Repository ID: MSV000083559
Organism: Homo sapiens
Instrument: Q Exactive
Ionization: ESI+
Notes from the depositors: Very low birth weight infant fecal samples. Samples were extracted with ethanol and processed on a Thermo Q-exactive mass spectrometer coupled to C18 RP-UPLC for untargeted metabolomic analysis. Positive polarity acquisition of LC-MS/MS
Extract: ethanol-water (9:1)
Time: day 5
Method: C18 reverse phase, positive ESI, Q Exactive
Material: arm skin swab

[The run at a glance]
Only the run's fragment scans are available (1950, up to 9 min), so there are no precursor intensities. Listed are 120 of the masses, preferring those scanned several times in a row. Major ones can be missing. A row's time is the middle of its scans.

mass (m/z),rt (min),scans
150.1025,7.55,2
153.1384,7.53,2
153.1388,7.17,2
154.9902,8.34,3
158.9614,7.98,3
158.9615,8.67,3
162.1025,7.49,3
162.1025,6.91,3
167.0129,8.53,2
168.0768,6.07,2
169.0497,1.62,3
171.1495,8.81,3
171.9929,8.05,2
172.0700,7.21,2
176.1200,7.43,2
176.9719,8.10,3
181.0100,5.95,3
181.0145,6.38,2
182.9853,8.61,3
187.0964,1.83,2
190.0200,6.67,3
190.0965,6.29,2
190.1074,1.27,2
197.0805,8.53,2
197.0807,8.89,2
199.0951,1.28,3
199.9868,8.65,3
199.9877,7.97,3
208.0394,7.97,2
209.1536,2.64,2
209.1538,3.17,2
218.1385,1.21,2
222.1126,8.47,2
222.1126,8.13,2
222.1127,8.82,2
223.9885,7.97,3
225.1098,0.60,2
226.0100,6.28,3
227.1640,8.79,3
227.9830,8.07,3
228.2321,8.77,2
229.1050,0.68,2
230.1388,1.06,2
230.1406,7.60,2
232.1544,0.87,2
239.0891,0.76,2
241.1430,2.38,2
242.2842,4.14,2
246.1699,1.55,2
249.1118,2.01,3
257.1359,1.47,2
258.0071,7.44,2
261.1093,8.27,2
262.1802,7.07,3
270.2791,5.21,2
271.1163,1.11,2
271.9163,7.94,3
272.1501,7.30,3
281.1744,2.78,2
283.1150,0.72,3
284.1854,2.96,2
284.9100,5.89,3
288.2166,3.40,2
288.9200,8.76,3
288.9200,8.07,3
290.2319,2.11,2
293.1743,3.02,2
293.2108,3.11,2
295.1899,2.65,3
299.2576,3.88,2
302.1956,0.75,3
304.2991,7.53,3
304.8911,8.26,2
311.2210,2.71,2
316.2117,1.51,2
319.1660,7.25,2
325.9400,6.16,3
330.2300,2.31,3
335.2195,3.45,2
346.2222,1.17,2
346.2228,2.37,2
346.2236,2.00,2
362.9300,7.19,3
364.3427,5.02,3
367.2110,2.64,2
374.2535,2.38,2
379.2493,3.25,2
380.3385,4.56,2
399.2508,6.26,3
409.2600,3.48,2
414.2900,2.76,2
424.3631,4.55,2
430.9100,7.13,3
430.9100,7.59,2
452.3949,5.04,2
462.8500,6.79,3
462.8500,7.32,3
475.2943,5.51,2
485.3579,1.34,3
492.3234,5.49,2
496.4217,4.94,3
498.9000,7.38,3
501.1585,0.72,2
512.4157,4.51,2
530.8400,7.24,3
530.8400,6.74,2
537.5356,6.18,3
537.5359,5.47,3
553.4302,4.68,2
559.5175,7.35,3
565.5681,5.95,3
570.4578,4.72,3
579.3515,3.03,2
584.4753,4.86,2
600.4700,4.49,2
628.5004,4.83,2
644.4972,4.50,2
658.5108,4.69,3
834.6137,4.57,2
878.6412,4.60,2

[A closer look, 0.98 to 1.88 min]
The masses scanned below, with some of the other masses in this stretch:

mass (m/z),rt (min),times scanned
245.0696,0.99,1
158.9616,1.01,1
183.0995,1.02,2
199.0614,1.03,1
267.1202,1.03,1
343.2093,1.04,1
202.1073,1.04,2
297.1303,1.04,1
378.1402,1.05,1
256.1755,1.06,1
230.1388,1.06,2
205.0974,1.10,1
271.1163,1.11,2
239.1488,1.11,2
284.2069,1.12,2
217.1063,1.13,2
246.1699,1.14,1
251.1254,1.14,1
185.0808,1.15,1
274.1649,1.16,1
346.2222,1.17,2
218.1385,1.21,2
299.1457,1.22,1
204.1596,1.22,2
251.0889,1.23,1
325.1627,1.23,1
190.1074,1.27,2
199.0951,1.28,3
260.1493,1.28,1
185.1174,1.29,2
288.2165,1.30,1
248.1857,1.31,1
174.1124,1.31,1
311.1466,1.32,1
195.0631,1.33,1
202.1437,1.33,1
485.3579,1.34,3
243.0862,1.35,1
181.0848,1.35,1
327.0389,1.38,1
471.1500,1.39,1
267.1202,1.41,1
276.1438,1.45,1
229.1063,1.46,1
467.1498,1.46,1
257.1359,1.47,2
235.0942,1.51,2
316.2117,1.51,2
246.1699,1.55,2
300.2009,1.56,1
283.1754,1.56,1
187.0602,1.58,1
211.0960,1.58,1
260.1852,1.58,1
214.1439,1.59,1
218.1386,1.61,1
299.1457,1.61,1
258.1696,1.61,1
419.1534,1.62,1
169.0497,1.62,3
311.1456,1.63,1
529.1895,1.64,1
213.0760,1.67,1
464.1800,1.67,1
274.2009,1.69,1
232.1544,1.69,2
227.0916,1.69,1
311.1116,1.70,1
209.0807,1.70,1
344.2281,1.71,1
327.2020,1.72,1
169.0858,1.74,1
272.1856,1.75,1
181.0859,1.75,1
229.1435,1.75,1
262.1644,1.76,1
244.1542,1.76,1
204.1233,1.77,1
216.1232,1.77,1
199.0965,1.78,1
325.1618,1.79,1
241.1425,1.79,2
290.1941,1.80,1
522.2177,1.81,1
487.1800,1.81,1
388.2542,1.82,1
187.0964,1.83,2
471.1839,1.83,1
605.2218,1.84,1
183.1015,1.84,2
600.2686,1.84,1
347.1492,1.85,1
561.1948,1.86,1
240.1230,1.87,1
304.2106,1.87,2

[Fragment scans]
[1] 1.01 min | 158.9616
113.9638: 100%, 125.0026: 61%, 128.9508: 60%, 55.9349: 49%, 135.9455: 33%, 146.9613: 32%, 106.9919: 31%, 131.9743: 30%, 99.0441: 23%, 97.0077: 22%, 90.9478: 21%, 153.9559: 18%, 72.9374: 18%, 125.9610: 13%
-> Likely salt cluster ion. Estimated probability 0.80.

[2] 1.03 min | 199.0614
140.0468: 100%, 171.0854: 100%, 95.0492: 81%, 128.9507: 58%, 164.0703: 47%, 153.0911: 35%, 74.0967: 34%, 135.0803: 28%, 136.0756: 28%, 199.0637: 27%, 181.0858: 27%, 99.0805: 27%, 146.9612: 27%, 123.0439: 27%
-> Ion formula probably C9H11O5+. This scan alone may not settle the call. Some main peaks are unassigned, so the spectrum may be mixed.

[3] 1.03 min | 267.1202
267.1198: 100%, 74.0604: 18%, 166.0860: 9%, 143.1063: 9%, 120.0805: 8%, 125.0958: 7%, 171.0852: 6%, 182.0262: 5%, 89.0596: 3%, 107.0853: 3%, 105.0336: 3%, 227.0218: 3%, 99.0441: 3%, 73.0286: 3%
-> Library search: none. No confident formula. Fragments with one fitting formula: 120.0805 C8H10N+, 107.0853 C8H11+, 89.0596 C4H9O2+, 74.0604 C3H8NO+, 73.0286 C3H5O2+. Often a marker: 120.0805 (phenylalanine immonium), 89.0596 (polyethylene glycol unit); isomers are possible.

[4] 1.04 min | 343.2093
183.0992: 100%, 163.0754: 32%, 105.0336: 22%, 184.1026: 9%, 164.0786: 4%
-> Ion formula C16H32NaO6+; adduct and structure open. Estimated probability 0.97.
Assigned peaks: 183.0992: C8H16NaO3+; 163.0754: C10H11O2+; 105.0336: C7H5O+

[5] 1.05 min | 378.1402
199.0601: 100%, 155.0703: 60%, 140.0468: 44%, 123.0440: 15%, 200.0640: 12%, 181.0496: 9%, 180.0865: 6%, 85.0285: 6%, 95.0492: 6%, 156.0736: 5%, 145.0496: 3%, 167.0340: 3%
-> Glucosyringic acid, COc1cc(C(=O)O)cc(OC)c1OC1OC(CO)C(O)C(O)C1O or a close isomer (C15H20O10, [M+NH4]+). Estimated probability 0.94.
Assigned peaks: 199.0601: C9H11O5+; 181.0496: C9H9O4+; 180.0865: C6H14NO5+; 155.0703: C8H11O3+; 140.0468: C7H8O3+•; 123.0440: C7H7O2+; 95.0492: C6H7O+; 85.0285: C4H5O2+
Structure candidates for C15H20O10 [M+NH4]+, most likely first: 40% Glucosyringic acid, COc1cc(C(=O)O)cc(OC)c1OC1OC(CO)C(O)C(O)C1O; 12% Benzoic acid + 1O, 2MeO, O-Hex, COc1cc(C(=O)OC2OC(CO)C(O)C(O)C2O)cc(OC)c1O; 48% something else

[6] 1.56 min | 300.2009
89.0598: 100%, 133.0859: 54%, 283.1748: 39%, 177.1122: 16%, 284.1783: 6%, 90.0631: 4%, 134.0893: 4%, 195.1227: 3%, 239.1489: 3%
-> Hexaethylene glycol, OCCOCCOCCOCCOCCOCCO; C12H26O7, [M+NH4]+. No standard was run. Estimated probability 0.94. Likely class: Organooxygen compounds.
Assigned peaks: 283.1748: C12H27O7+ (NH3 lost); 133.0859: C6H13O3+ (piece *CCOCCOCCO); 89.0598: C4H9O2+ (piece *CCOCCO)
Structure candidates for C12H26O7 [M+NH4]+, most likely first: 94% Hexaethylene glycol, OCCOCCOCCOCCOCCOCCO; 6% something else

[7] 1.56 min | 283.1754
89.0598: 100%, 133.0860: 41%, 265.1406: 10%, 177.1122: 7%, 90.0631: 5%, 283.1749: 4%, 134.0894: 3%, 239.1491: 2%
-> Comes out with scan 6, and the two masses fit one molecule, C12H26O7, as [M+NH4]+ there and [M+H]+ here. [M+H]+ of Hexaethylene glycol (C12H26O7); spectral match. C(COCCOCCOCCOCCO)OCCO Isomers are not excluded.
Assigned peaks: 283.1749: C12H27O7+ precursor; 239.1491: C10H23O6+ (C2H4O lost); 177.1122: C8H17O4+ (piece *CCOCCOCCOCCO); 133.0860: C6H13O3+ (piece *CCOCCOCCO); 89.0598: C4H9O2+ (piece *CCOCCO)

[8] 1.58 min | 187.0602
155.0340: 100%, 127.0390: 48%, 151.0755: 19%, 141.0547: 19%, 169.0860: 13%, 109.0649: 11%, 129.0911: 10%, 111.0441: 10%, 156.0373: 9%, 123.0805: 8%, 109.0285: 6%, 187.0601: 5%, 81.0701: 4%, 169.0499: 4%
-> Likely formula C8H10O5 ([M+H]+, ion C8H11O5+). Estimated probability 0.96.
Assigned peaks: 187.0601: C8H11O5+ precursor; 155.0340: C7H7O4+ (CH4O lost); 141.0547: C7H9O3+ (CH2O2 lost); 127.0390: C6H7O3+ (C2H4O2 lost); 111.0441: C6H7O2+ (C2H4O3 lost); 109.0649: C7H9O+ (CH2O4 lost); 109.0285: C6H5O2+ (C2H6O3 lost); 81.0701: C6H9+
Structure candidates for C8H10O5 [M+H]+, most likely first: 8% 5,6-dimethoxybenzene-1,2,4-triol, COc1c(O)cc(O)c(O)c1OC; 7% 3,6-dimethoxybenzene-1,2,4-triol, COc1cc(O)c(OC)c(O)c1O (in silico); 4% 2,4-dimethoxybenzene-1,3,5-triol, COc1c(O)cc(O)c(OC)c1O; 4% 4R-Talactone B, COC(=O)CC1=C(O)C(=O)OC1C; 77% something else

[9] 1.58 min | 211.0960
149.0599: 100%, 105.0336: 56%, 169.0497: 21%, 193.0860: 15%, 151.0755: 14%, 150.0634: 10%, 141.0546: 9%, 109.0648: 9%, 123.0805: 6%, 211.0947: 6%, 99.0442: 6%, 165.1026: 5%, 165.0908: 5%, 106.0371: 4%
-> Ion formula C11H15O4+; adduct and structure open. Estimated probability 1.00.
Assigned peaks: 211.0947: C11H15O4+ precursor; 193.0860: C11H13O3+ (H2O lost); 169.0497: C8H9O4+ (C3H6 lost); 165.0908: C10H13O2+ (CH2O2 lost); 151.0755: C9H11O2+ (C2H4O2 lost); 149.0599: C9H9O2+ (C2H6O2 lost); 141.0546: C7H9O3+ (C4H6O lost); 123.0805: C8H11O+ (C3H4O3 lost); 109.0648: C7H9O+; 105.0336: C7H5O+; 99.0442: C5H7O2+

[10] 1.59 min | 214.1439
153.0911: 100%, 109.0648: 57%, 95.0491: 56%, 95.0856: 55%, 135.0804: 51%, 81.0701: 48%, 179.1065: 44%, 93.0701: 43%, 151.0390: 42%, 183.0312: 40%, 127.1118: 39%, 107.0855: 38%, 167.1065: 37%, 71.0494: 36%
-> Likely formula C11H16O3 ([M+NH4]+, ion C11H20NO3+). Estimated probability 0.95.
Assigned peaks: 179.1065: C11H15O2+ (H2O + NH3 lost); 167.1065: C10H15O2+ (CH5NO lost); 153.0911: C9H13O2+ (C2H7NO lost); 135.0804: C9H11O+; 127.1118: C8H15O+ (C3H5NO2 lost); 109.0648: C7H9O+; 107.0855: C8H11+; 95.0856: C7H11+; 95.0491: C6H7O+; 93.0701: C7H9+; 81.0701: C6H9+; 71.0494: C4H7O+

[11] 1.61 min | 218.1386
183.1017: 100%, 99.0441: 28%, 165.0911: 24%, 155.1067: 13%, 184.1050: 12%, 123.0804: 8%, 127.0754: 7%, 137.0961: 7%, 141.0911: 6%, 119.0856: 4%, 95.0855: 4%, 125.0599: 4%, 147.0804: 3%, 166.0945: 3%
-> Likely formula C10H16O4 ([M+NH4]+, ion C10H20NO4+). Estimated probability 0.99.
Assigned peaks: 183.1017: C10H15O3+ (H2O + NH3 lost); 165.0911: C10H13O2+ (2 H2O + NH3 lost); 155.1067: C9H15O2+ (CH5NO2 lost); 141.0911: C8H13O2+ (C2H7NO2 lost); 137.0961: C9H13O+; 127.0754: C7H11O2+ (C3H9NO2 lost); 123.0804: C8H11O+; 119.0856: C9H11+; 99.0441: C5H7O2+
Structure candidates for C10H16O4 [M+NH4]+, most likely first: 18% 6,9-dioxo-decanoic acid, CC(=O)CCC(=O)CCCCC(=O)O; 82% something else

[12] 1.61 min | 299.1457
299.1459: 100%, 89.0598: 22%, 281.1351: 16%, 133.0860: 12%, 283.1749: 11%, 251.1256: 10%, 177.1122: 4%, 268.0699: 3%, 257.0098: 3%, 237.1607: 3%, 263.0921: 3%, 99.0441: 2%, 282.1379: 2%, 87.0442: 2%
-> Likely formula C13H24O6 ([M+Na]+, ion C13H24NaO6+). Estimated probability 0.92.
Assigned peaks: 299.1459: C13H24NaO6+ precursor; 281.1351: C13H22NaO5+ (H2O lost); 251.1256: C12H20NaO4+ (CH4O2 lost); 177.1122: C8H17O4+; 133.0860: C6H13O3+; 99.0441: C5H7O2+; 89.0598: C4H9O2+; 87.0442: C4H7O2+

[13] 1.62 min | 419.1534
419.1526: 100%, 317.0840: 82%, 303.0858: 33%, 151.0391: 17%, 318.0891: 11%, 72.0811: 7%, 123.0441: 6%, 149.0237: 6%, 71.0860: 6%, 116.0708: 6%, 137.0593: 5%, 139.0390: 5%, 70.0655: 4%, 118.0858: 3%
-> Ion formula probably C16H28NaO11+. This scan alone may not settle the call. Estimated probability 0.71.
Assigned peaks: 419.1526: C16H28NaO11+ precursor; 317.0840: C11H18NaO9+; 151.0391: C8H7O3+; 149.0237: C8H5O3+; 139.0390: C7H7O3+; 137.0593: C8H9O2+; 123.0441: C7H7O2+; 71.0860: C5H11+

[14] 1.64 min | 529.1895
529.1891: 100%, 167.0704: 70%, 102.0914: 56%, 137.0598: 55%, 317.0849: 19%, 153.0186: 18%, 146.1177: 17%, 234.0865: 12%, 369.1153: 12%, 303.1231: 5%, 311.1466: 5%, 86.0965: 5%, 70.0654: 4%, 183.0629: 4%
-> Likely formula C22H34O13 ([M+Na]+, ion C22H34NaO13+). Estimated probability 0.97.
Assigned peaks: 529.1891: C22H34NaO13+ precursor; 369.1153: C15H22NaO9+; 311.1466: C14H24NaO6+; 234.0865: C11H15NaO4+•; 183.0629: C7H12NaO4+; 167.0704: C9H11O3+; 153.0186: C7H5O4+; 137.0598: C8H9O2+

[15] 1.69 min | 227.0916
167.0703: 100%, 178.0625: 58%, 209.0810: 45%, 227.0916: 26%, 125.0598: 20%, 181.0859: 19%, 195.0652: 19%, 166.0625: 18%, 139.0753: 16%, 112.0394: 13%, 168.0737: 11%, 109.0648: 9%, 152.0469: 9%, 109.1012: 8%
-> Ion formula C11H15O5+; adduct and structure open. Estimated probability 1.00.
Assigned peaks: 227.0916: C11H15O5+ precursor; 209.0810: C11H13O4+ (H2O lost); 195.0652: C10H11O4+ (CH4O lost); 181.0859: C10H13O3+ (CH2O2 lost); 178.0625: C10H10O3+•; 167.0703: C9H11O3+ (C2H4O2 lost); 166.0625: C9H10O3+•; 139.0753: C8H11O2+ (C3H4O3 lost); 125.0598: C7H9O2+; 109.1012: C8H13+; 109.0648: C7H9O+

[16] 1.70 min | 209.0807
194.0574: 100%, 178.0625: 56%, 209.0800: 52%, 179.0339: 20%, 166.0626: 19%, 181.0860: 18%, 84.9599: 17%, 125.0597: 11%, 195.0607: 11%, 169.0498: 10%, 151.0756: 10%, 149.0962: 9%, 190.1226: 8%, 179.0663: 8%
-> Ion formula probably C11H13O4+. Estimated probability 0.88.
Assigned peaks: 209.0800: C11H13O4+ precursor; 194.0574: C10H10O4+•; 181.0860: C10H13O3+ (CO lost); 179.0339: C9H7O4+ (C2H6 lost); 178.0625: C10H10O3+•; 169.0498: C8H9O4+ (C3H4 lost); 166.0626: C9H10O3+•; 151.0756: C9H11O2+ (C2H2O2 lost); 125.0597: C7H9O2+ (C4H4O2 lost)

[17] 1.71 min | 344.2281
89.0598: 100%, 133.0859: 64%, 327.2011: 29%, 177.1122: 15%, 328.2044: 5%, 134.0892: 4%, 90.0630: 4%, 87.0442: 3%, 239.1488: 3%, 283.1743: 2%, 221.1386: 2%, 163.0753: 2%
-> heptaethylene glycol, OCCOCCOCCOCCOCCOCCOCCO; C14H30O8, [M+NH4]+. No standard was run. Estimated probability 0.96. Likely class: Organooxygen compounds.
Assigned peaks: 327.2011: C14H31O8+ (NH3 lost); 177.1122: C8H17O4+ (piece *CCOCCOCCOCCO); 133.0859: C6H13O3+ (piece *CCOCCOCCO); 89.0598: C4H9O2+ (piece *CCOCCO)
Structure candidates for C14H30O8 [M+NH4]+, most likely first: 96% heptaethylene glycol, OCCOCCOCCOCCOCCOCCOCCO; 4% something else

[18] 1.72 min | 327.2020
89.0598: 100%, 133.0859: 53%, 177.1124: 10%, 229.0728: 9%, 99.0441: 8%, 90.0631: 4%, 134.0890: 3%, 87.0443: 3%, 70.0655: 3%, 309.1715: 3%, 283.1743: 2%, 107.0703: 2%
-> Elutes with scan 17, and the two masses fit one molecule, C14H30O8, as [M+NH4]+ there and [M+H]+ here. heptaethylene glycol, OCCOCCOCCOCCOCCOCCOCCO; C14H30O8, [M+H]+. No standard was run. Estimated probability 0.94.
Assigned peaks: 177.1124: C8H17O4+ (piece *CCOCCOCCOCCO); 133.0859: C6H13O3+ (piece *CCOCCOCCO); 99.0441: C5H7O2+; 89.0598: C4H9O2+ (piece *CCOCCO)
Structure candidates for C14H30O8 [M+H]+, most likely first: 94% heptaethylene glycol, OCCOCCOCCOCCOCCOCCOCCO; 6% something else

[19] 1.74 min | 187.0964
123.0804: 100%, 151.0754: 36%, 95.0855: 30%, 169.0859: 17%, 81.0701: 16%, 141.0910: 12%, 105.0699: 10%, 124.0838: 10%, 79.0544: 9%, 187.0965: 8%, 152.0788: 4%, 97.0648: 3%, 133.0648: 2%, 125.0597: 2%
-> Ion formula C9H15O4+; adduct and structure open. Estimated probability 1.00.
Assigned peaks: 187.0965: C9H15O4+ precursor; 169.0859: C9H13O3+ (H2O lost); 151.0754: C9H11O2+ (2 H2O lost); 141.0910: C8H13O2+ (CH2O2 lost); 123.0804: C8H11O+ (CH2O2 + H2O lost); 105.0699: C8H9+; 95.0855: C7H11+ (C2H4O4 lost); 81.0701: C6H9+; 79.0544: C6H7+

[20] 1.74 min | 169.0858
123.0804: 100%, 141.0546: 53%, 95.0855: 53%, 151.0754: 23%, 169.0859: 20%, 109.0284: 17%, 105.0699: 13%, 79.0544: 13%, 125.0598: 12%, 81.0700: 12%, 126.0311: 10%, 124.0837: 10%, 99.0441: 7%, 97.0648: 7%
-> Ion formula C9H13O3+; adduct and structure open. Estimated probability 1.00.
Assigned peaks: 169.0859: C9H13O3+ precursor; 151.0754: C9H11O2+ (H2O lost); 141.0546: C7H9O3+ (C2H4 lost); 126.0311: C6H6O3+•; 125.0598: C7H9O2+ (C2H4O lost); 123.0804: C8H11O+ (CH2O2 lost); 109.0284: C6H5O2+ (C3H8O lost); 105.0699: C8H9+ (CH2O2 + H2O lost); 99.0441: C5H7O2+ (C4H6O lost); 97.0648: C6H9O+ (C3H4O2 lost); 95.0855: C7H11+ (C2H2O3 lost); 81.0700: C6H9+ (C3H4O3 lost); 79.0544: C6H7+ (C3H6O3 lost)

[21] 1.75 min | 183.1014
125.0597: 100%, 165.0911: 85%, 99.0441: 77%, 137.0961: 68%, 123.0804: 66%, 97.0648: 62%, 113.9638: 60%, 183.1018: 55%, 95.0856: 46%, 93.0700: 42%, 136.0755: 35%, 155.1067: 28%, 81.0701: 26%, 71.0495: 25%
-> Ion formula C10H15O3+; adduct and structure open. Estimated probability 1.00.
Assigned peaks: 183.1018: C10H15O3+ precursor; 165.0911: C10H13O2+ (H2O lost); 155.1067: C9H15O2+ (CO lost); 137.0961: C9H13O+ (CH2O2 lost); 125.0597: C7H9O2+ (C3H6O lost); 123.0804: C8H11O+ (C2H4O2 lost); 99.0441: C5H7O2+ (C5H8O lost); 97.0648: C6H9O+ (C4H6O2 lost); 95.0856: C7H11+ (C3H4O3 lost); 93.0700: C7H9+ (C3H6O3 lost); 81.0701: C6H9+; 71.0495: C4H7O+

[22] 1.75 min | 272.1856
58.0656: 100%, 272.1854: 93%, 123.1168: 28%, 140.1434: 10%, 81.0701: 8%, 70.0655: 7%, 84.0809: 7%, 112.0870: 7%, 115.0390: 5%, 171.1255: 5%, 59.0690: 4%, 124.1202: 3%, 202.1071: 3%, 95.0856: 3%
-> Likely formula C14H25NO4 ([M+H]+, ion C14H26NO4+). Estimated probability 0.94.
Assigned peaks: 272.1854: C14H26NO4+ precursor; 140.1434: C9H18N+; 123.1168: C9H15+; 115.0390: C5H7O3+; 84.0809: C5H10N+; 81.0701: C6H9+; 70.0655: C4H8N+; 58.0656: C3H8N+
Structure candidates for C14H25NO4 [M+H]+, most likely first: 25% COC(=O)CCC(=O)OC1CC(C)(C)NC(C)(C)C1; 23% CC1(C)CC(OC(=O)CCCC(=O)O)CC(C)(C)N1; 4% CC(CC(=O)OC1CC(C)(C)NC(C)(C)C1)C(=O)O; 48% something else

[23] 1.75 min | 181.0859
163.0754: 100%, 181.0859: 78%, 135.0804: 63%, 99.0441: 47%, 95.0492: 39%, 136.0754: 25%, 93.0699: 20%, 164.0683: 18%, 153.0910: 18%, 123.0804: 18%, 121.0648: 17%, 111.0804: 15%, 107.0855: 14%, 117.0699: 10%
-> Ion formula C10H13O3+; adduct and structure open. Estimated probability 1.00.
Assigned peaks: 181.0859: C10H13O3+ precursor; 163.0754: C10H11O2+ (H2O lost); 153.0910: C9H13O2+ (CO lost); 135.0804: C9H11O+ (CH2O2 lost); 123.0804: C8H11O+ (C2H2O2 lost); 121.0648: C8H9O+ (C2H4O2 lost); 117.0699: C9H9+ (CH2O2 + H2O lost); 111.0804: C7H11O+ (C3H2O2 lost); 107.0855: C8H11+ (C2H2O3 lost); 99.0441: C5H7O2+ (C5H6O lost); 95.0492: C6H7O+ (C4H6O2 lost); 93.0699: C7H9+ (C3H4O3 lost)

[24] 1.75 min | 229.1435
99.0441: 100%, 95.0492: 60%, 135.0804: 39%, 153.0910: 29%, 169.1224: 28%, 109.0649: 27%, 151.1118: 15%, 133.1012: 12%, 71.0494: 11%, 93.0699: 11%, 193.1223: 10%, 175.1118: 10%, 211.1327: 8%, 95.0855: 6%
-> Likely formula C12H20O4 ([M+H]+, ion C12H21O4+). Estimated probability 0.96.
Assigned peaks: 211.1327: C12H19O3+ (H2O lost); 193.1223: C12H17O2+ (2 H2O lost); 175.1118: C12H15O+ (3 H2O lost); 169.1224: C10H17O2+ (C2H4O2 lost); 153.0910: C9H13O2+ (C3H8O2 lost); 151.1118: C10H15O+ (C2H6O3 lost); 135.0804: C9H11O+; 133.1012: C10H13+; 109.0649: C7H9O+; 99.0441: C5H7O2+; 95.0855: C7H11+; 95.0492: C6H7O+; 93.0699: C7H9+; 71.0494: C4H7O+

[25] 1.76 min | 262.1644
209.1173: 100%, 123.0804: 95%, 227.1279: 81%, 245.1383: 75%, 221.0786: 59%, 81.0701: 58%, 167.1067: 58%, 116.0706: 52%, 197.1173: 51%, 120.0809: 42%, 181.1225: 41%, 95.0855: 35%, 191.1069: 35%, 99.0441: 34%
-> Ion formula C12H24NO5+; adduct and structure open. Estimated probability 1.00.
Assigned peaks: 245.1383: C12H21O5+ (NH3 lost); 227.1279: C12H19O4+ (H2O + NH3 lost); 209.1173: C12H17O3+ (2 H2O + NH3 lost); 197.1173: C11H17O3+; 191.1069: C12H15O2+; 181.1225: C11H17O2+; 167.1067: C10H15O2+; 123.0804: C8H11O+; 99.0441: C5H7O2+; 95.0855: C7H11+; 81.0701: C6H9+

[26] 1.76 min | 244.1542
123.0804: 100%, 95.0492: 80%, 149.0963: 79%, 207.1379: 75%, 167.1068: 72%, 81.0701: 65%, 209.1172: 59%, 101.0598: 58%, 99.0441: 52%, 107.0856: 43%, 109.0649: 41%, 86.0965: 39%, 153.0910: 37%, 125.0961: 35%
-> Ion formula C12H22NO4+; adduct and structure open. Estimated probability 0.99.
Assigned peaks: 209.1172: C12H17O3+ (H2O + NH3 lost); 167.1068: C10H15O2+ (C2H7NO2 lost); 153.0910: C9H13O2+ (C3H9NO2 lost); 149.0963: C10H13O+; 125.0961: C8H13O+; 123.0804: C8H11O+; 109.0649: C7H9O+; 107.0856: C8H11+; 101.0598: C5H9O2+; 99.0441: C5H7O2+; 95.0492: C6H7O+; 81.0701: C6H9+

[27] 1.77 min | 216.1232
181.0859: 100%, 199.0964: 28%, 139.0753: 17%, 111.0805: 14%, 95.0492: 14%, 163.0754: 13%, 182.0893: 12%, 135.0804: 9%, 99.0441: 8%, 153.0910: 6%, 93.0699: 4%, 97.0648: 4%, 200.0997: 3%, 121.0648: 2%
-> Likely formula C10H14O4 ([M+NH4]+, ion C10H18NO4+). Estimated probability 0.98.
Assigned peaks: 199.0964: C10H15O4+ (NH3 lost); 181.0859: C10H13O3+ (H2O + NH3 lost); 163.0754: C10H11O2+ (2 H2O + NH3 lost); 153.0910: C9H13O2+ (CH5NO2 lost); 139.0753: C8H11O2+ (C2H7NO2 lost); 135.0804: C9H11O+; 111.0805: C7H11O+; 99.0441: C5H7O2+; 95.0492: C6H7O+
Structure candidates for C10H14O4 [M+NH4]+, most likely first: 15% 1-(2-methyl-5-oxooxolan-2-yl)pentane-1,4-dione, CC(=O)CCC(=O)C1(C)CCC(=O)O1; 3% 5-methyl-5-[(5-oxooxolan-2-yl)methyl]oxolan-2-one, CC1(CC2CCC(=O)O2)CCC(=O)O1; 82% something else

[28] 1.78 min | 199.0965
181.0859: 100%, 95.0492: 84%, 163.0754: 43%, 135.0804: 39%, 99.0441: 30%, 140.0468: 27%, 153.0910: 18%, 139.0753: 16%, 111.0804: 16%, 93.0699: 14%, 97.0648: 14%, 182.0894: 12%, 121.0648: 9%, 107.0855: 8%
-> Appears at about the same time as scan 27, and together they fit one molecule, C10H14O4, as [M+NH4]+ there and [M+H]+ here. The ion is then C10H15O4+.
Assigned peaks: 181.0859: C10H13O3+ (H2O lost); 163.0754: C10H11O2+ (2 H2O lost); 153.0910: C9H13O2+ (CH2O2 lost); 140.0468: C7H8O3+•; 139.0753: C8H11O2+ (C2H4O2 lost); 135.0804: C9H11O+ (CH2O2 + H2O lost); 121.0648: C8H9O+ (C2H6O3 lost); 111.0804: C7H11O+ (C3H4O3 lost); 107.0855: C8H11+ (C2H4O4 lost); 99.0441: C5H7O2+; 97.0648: C6H9O+; 95.0492: C6H7O+; 93.0699: C7H9+

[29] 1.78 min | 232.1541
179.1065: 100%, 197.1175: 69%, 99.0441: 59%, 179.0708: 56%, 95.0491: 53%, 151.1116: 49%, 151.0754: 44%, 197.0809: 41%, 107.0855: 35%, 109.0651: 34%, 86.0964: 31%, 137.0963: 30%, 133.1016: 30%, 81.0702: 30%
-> Ion formula C11H22NO4+; adduct and structure open. Estimated probability 0.94.
Assigned peaks: 197.1175: C11H17O3+ (H2O + NH3 lost); 179.1065: C11H15O2+ (2 H2O + NH3 lost); 151.1116: C10H15O+; 151.0754: C9H11O2+; 137.0963: C9H13O+; 133.1016: C10H13+; 109.0651: C7H9O+; 107.0855: C8H11+; 99.0441: C5H7O2+; 95.0491: C6H7O+; 81.0702: C6H9+

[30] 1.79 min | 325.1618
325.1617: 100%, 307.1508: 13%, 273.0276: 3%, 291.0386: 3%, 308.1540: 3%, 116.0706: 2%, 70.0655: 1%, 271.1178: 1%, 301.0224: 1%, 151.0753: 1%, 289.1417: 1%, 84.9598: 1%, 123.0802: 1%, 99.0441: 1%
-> Likely formula C15H26O6 ([M+Na]+, ion C15H26NaO6+). Estimated probability 0.96.
Assigned peaks: 325.1617: C15H26NaO6+ precursor; 307.1508: C15H24NaO5+ (H2O lost); 151.0753: C9H11O2+; 123.0802: C8H11O+; 99.0441: C5H7O2+

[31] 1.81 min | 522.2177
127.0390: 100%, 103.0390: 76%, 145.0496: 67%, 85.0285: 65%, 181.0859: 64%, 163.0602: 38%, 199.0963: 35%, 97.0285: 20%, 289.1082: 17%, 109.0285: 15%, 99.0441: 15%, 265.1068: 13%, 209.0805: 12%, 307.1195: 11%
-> Likely formula C22H32O13 ([M+NH4]+, ion C22H36NO13+). Estimated probability 0.99.
Assigned peaks: 265.1068: C14H17O5+; 209.0805: C11H13O4+; 199.0963: C10H15O4+; 181.0859: C10H13O3+; 163.0602: C6H11O5+; 145.0496: C6H9O4+; 127.0390: C6H7O3+; 109.0285: C6H5O2+; 103.0390: C4H7O3+; 99.0441: C5H7O2+; 97.0285: C5H5O2+; 85.0285: C4H5O2+

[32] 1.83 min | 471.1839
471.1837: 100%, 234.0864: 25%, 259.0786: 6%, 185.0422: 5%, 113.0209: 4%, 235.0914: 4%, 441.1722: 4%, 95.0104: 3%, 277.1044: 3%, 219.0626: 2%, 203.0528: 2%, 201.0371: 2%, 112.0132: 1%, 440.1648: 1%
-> Likely formula C20H32O11 ([M+Na]+, ion C20H32NaO11+). Estimated probability 1.00.
Assigned peaks: 471.1837: C20H32NaO11+ precursor; 441.1722: C19H30NaO10+ (CH2O lost); 277.1044: C13H18NaO5+; 259.0786: C9H16NaO7+; 234.0864: C11H15NaO4+•; 219.0626: C10H12NaO4+; 203.0528: C6H12NaO6+; 201.0371: C6H10NaO6+; 185.0422: C6H10NaO5+; 113.0209: C3H6NaO3+; 95.0104: C3H4NaO2+
Structure candidates for C20H32O11 [M+Na]+, most likely first: 19% COc1cc(CCCO)cc(OC)c1OC(CO)COC1OC(CO)C(O)C(O)C1O (in silico); 13% COc1cc(OC(CO)COC2OC(CO)C(O)C(O)C2O)c(OC)cc1CCCO; 68% something else

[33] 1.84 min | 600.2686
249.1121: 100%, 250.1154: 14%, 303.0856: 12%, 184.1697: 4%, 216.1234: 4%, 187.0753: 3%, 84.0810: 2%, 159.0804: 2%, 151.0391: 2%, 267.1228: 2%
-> Formula C28H38O13, ion [M+NH4]+. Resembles Lyoniresinol 9'-glucoside (COc1cc(C2c3c(cc(OC)c(O)c3OC)CC(CO)C2COC2OC(CO)C(O)C(O)C2O)cc(OC)c1O) but not peak for peak; possibly an isomer. Could also be COc1cc(C2c3cc(OC)c(OC4OC(CO)C(O)C(O)C4O)c(OC)c3CC(CO)C2CO)cc(OC)c1O.
Assigned peaks: 267.1228: C14H19O5+; 249.1121: C14H17O4+; 187.0753: C12H11O2+; 159.0804: C11H11O+

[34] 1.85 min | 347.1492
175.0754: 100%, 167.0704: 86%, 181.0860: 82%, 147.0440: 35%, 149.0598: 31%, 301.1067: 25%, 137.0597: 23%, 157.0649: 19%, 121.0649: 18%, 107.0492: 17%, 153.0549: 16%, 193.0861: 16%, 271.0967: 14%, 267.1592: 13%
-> Ion formula C19H23O6+; adduct and structure open. Estimated probability 1.00.
Assigned peaks: 301.1067: C17H17O5+ (C2H6O lost); 271.0967: C16H15O4+ (C3H8O2 lost); 193.0861: C11H13O3+; 181.0860: C10H13O3+; 175.0754: C11H11O2+; 167.0704: C9H11O3+; 157.0649: C11H9O+; 153.0549: C8H9O3+; 149.0598: C9H9O2+; 147.0440: C9H7O2+; 137.0597: C8H9O2+; 121.0649: C8H9O+; 107.0492: C7H7O+

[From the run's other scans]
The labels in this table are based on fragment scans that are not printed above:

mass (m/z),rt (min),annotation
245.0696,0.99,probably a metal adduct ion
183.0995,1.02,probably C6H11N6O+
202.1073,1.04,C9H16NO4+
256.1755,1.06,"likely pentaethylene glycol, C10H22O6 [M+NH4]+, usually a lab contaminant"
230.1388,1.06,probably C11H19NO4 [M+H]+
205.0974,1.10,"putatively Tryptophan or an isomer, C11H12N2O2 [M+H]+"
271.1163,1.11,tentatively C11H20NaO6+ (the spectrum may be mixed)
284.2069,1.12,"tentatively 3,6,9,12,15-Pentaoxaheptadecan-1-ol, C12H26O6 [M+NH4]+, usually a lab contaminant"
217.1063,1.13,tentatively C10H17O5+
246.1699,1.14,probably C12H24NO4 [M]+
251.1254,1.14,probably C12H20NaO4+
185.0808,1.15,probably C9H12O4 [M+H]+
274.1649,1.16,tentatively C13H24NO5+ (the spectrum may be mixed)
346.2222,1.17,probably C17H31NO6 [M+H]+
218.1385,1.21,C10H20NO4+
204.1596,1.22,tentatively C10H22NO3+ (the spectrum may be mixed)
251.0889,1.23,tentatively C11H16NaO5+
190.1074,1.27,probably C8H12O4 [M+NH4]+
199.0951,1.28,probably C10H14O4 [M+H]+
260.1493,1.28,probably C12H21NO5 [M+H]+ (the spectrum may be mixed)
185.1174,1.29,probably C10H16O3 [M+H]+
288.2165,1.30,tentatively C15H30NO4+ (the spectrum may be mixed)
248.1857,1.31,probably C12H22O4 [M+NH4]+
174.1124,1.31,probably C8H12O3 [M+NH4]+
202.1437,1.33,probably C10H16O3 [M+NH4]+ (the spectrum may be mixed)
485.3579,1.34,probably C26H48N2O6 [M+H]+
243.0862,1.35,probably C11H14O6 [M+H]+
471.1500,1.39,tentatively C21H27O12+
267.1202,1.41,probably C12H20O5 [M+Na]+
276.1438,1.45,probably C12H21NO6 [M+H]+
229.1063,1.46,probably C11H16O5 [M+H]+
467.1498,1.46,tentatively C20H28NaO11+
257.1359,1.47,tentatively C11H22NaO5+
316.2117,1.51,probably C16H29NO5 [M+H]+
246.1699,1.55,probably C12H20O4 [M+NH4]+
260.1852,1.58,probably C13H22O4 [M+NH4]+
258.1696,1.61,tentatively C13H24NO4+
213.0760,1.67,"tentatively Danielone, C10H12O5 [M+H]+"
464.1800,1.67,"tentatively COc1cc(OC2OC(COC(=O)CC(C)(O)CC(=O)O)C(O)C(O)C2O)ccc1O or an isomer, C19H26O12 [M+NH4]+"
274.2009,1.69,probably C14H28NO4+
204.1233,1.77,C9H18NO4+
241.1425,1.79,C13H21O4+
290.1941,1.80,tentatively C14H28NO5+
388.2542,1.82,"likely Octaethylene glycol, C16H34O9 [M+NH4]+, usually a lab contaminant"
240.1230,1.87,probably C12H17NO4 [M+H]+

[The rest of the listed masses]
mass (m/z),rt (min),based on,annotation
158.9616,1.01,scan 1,probably a salt cluster ion
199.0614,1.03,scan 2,tentatively C9H11O5+ (the spectrum may be mixed)
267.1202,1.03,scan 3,unknown
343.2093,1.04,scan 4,C16H32NaO6+
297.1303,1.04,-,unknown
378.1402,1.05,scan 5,"Glucosyringic acid or an isomer, C15H20O10 [M+NH4]+"
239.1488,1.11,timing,"probably [M+H]+ of the molecule that gives 256.1755 (likely pentaethylene glycol), usually a lab contaminant"
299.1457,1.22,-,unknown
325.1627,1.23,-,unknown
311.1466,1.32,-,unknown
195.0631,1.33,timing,probably [M+Na]+ of the molecule that gives 190.1074 (C8H12O4)
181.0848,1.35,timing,probably [M+H-H2O]+ of the molecule that gives 199.0951 (C10H14O4)
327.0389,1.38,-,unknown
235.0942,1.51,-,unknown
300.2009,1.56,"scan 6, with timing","probably [M+NH4]+ of the molecule that gives 283.1754 (putatively Hexaethylene glycol), usually a lab contaminant"
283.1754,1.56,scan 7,"putatively Hexaethylene glycol, C12H26O7 [M+H]+, usually a lab contaminant"
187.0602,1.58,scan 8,probably C8H10O5 [M+H]+
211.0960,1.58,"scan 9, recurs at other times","C11H15O4+ (perhaps background, or a peak's tail)"
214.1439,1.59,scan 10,probably C11H16O3 [M+NH4]+
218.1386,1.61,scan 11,probably C10H16O4 [M+NH4]+
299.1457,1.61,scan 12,probably C13H24O6 [M+Na]+
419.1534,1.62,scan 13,tentatively C16H28NaO11+
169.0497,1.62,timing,probably [M+H-H2O]+ of the molecule that gives 187.0602 (C8H10O5)
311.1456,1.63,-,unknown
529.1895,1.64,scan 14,probably C22H34O13 [M+Na]+
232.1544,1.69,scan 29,C11H22NO4+
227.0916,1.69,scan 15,C11H15O5+
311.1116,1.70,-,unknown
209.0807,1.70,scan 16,tentatively C11H13O4+
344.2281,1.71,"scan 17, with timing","probably [M+NH4]+ of the molecule that gives 327.2020 (heptaethylene glycol), usually a lab contaminant"
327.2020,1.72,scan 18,"heptaethylene glycol, C14H30O8 [M+H]+, usually a lab contaminant"
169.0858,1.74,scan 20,C9H13O3+
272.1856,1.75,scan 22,probably C14H25NO4 [M+H]+
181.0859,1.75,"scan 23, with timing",probably [M+H-H2O]+ of the molecule that gives 216.1232 (C10H14O4)
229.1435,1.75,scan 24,probably C12H20O4 [M+H]+
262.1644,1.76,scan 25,C12H24NO5+
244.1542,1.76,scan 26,C12H22NO4+
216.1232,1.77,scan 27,probably C10H14O4 [M+NH4]+
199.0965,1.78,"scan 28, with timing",probably [M+H]+ of the molecule that gives 216.1232 (C10H14O4)
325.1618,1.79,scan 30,probably C15H26O6 [M+Na]+
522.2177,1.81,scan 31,probably C22H32O13 [M+NH4]+
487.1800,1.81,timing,probably [M+H-H2O]+ of the molecule that gives 522.2177 (C22H32O13)
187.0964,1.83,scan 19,C9H15O4+
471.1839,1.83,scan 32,probably C20H32O11 [M+Na]+
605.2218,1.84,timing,probably [M+Na]+ of the molecule that gives 600.2686 (tentatively Lyoniresinol 9'-glucoside or an isomer)
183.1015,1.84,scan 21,C10H15O3+
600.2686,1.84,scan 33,"tentatively Lyoniresinol 9'-glucoside or an isomer, C28H38O13 [M+NH4]+"
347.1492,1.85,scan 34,C19H23O6+
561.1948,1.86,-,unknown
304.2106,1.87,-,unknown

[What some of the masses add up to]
- At 1.06 min, 2 masses probably come from one molecule, likely pentaethylene glycol (C10H22O6), usually a lab contaminant: 256.1755 [M+NH4]+ and 239.1488 [M+H]+.
- At 1.27 min, 2 masses probably come from one molecule, C8H12O4: 190.1074 [M+NH4]+ and 195.0631 [M+Na]+.
- At 1.28 min, 2 masses probably come from one molecule, C10H14O4: 199.0951 [M+H]+ and 181.0848 [M+H-H2O]+.
- At 1.56 min, 2 masses probably come from one molecule, putatively Hexaethylene glycol (C12H26O7), usually a lab contaminant: 283.1754 [M+H]+ and 300.2009 [M+NH4]+.
- At 1.58 min, 2 masses probably come from one molecule, C8H10O5: 187.0602 [M+H]+ and 169.0497 [M+H-H2O]+.
- At 1.72 min, 2 masses probably come from one molecule, heptaethylene glycol (C14H30O8), usually a lab contaminant: 327.2020 [M+H]+ and 344.2281 [M+NH4]+.
- At 1.77 min, 3 masses probably come from one molecule, C10H14O4: 216.1232 [M+NH4]+, 199.0965 [M+H]+ and 181.0859 [M+H-H2O]+.
- At 1.81 min, 2 masses probably come from one molecule, C22H32O13: 522.2177 [M+NH4]+ and 487.1800 [M+H-H2O]+.
- At 1.84 min, 2 masses probably come from one molecule, tentatively Lyoniresinol 9'-glucoside or an isomer (C28H38O13): 600.2686 [M+NH4]+ and 605.2218 [M+Na]+.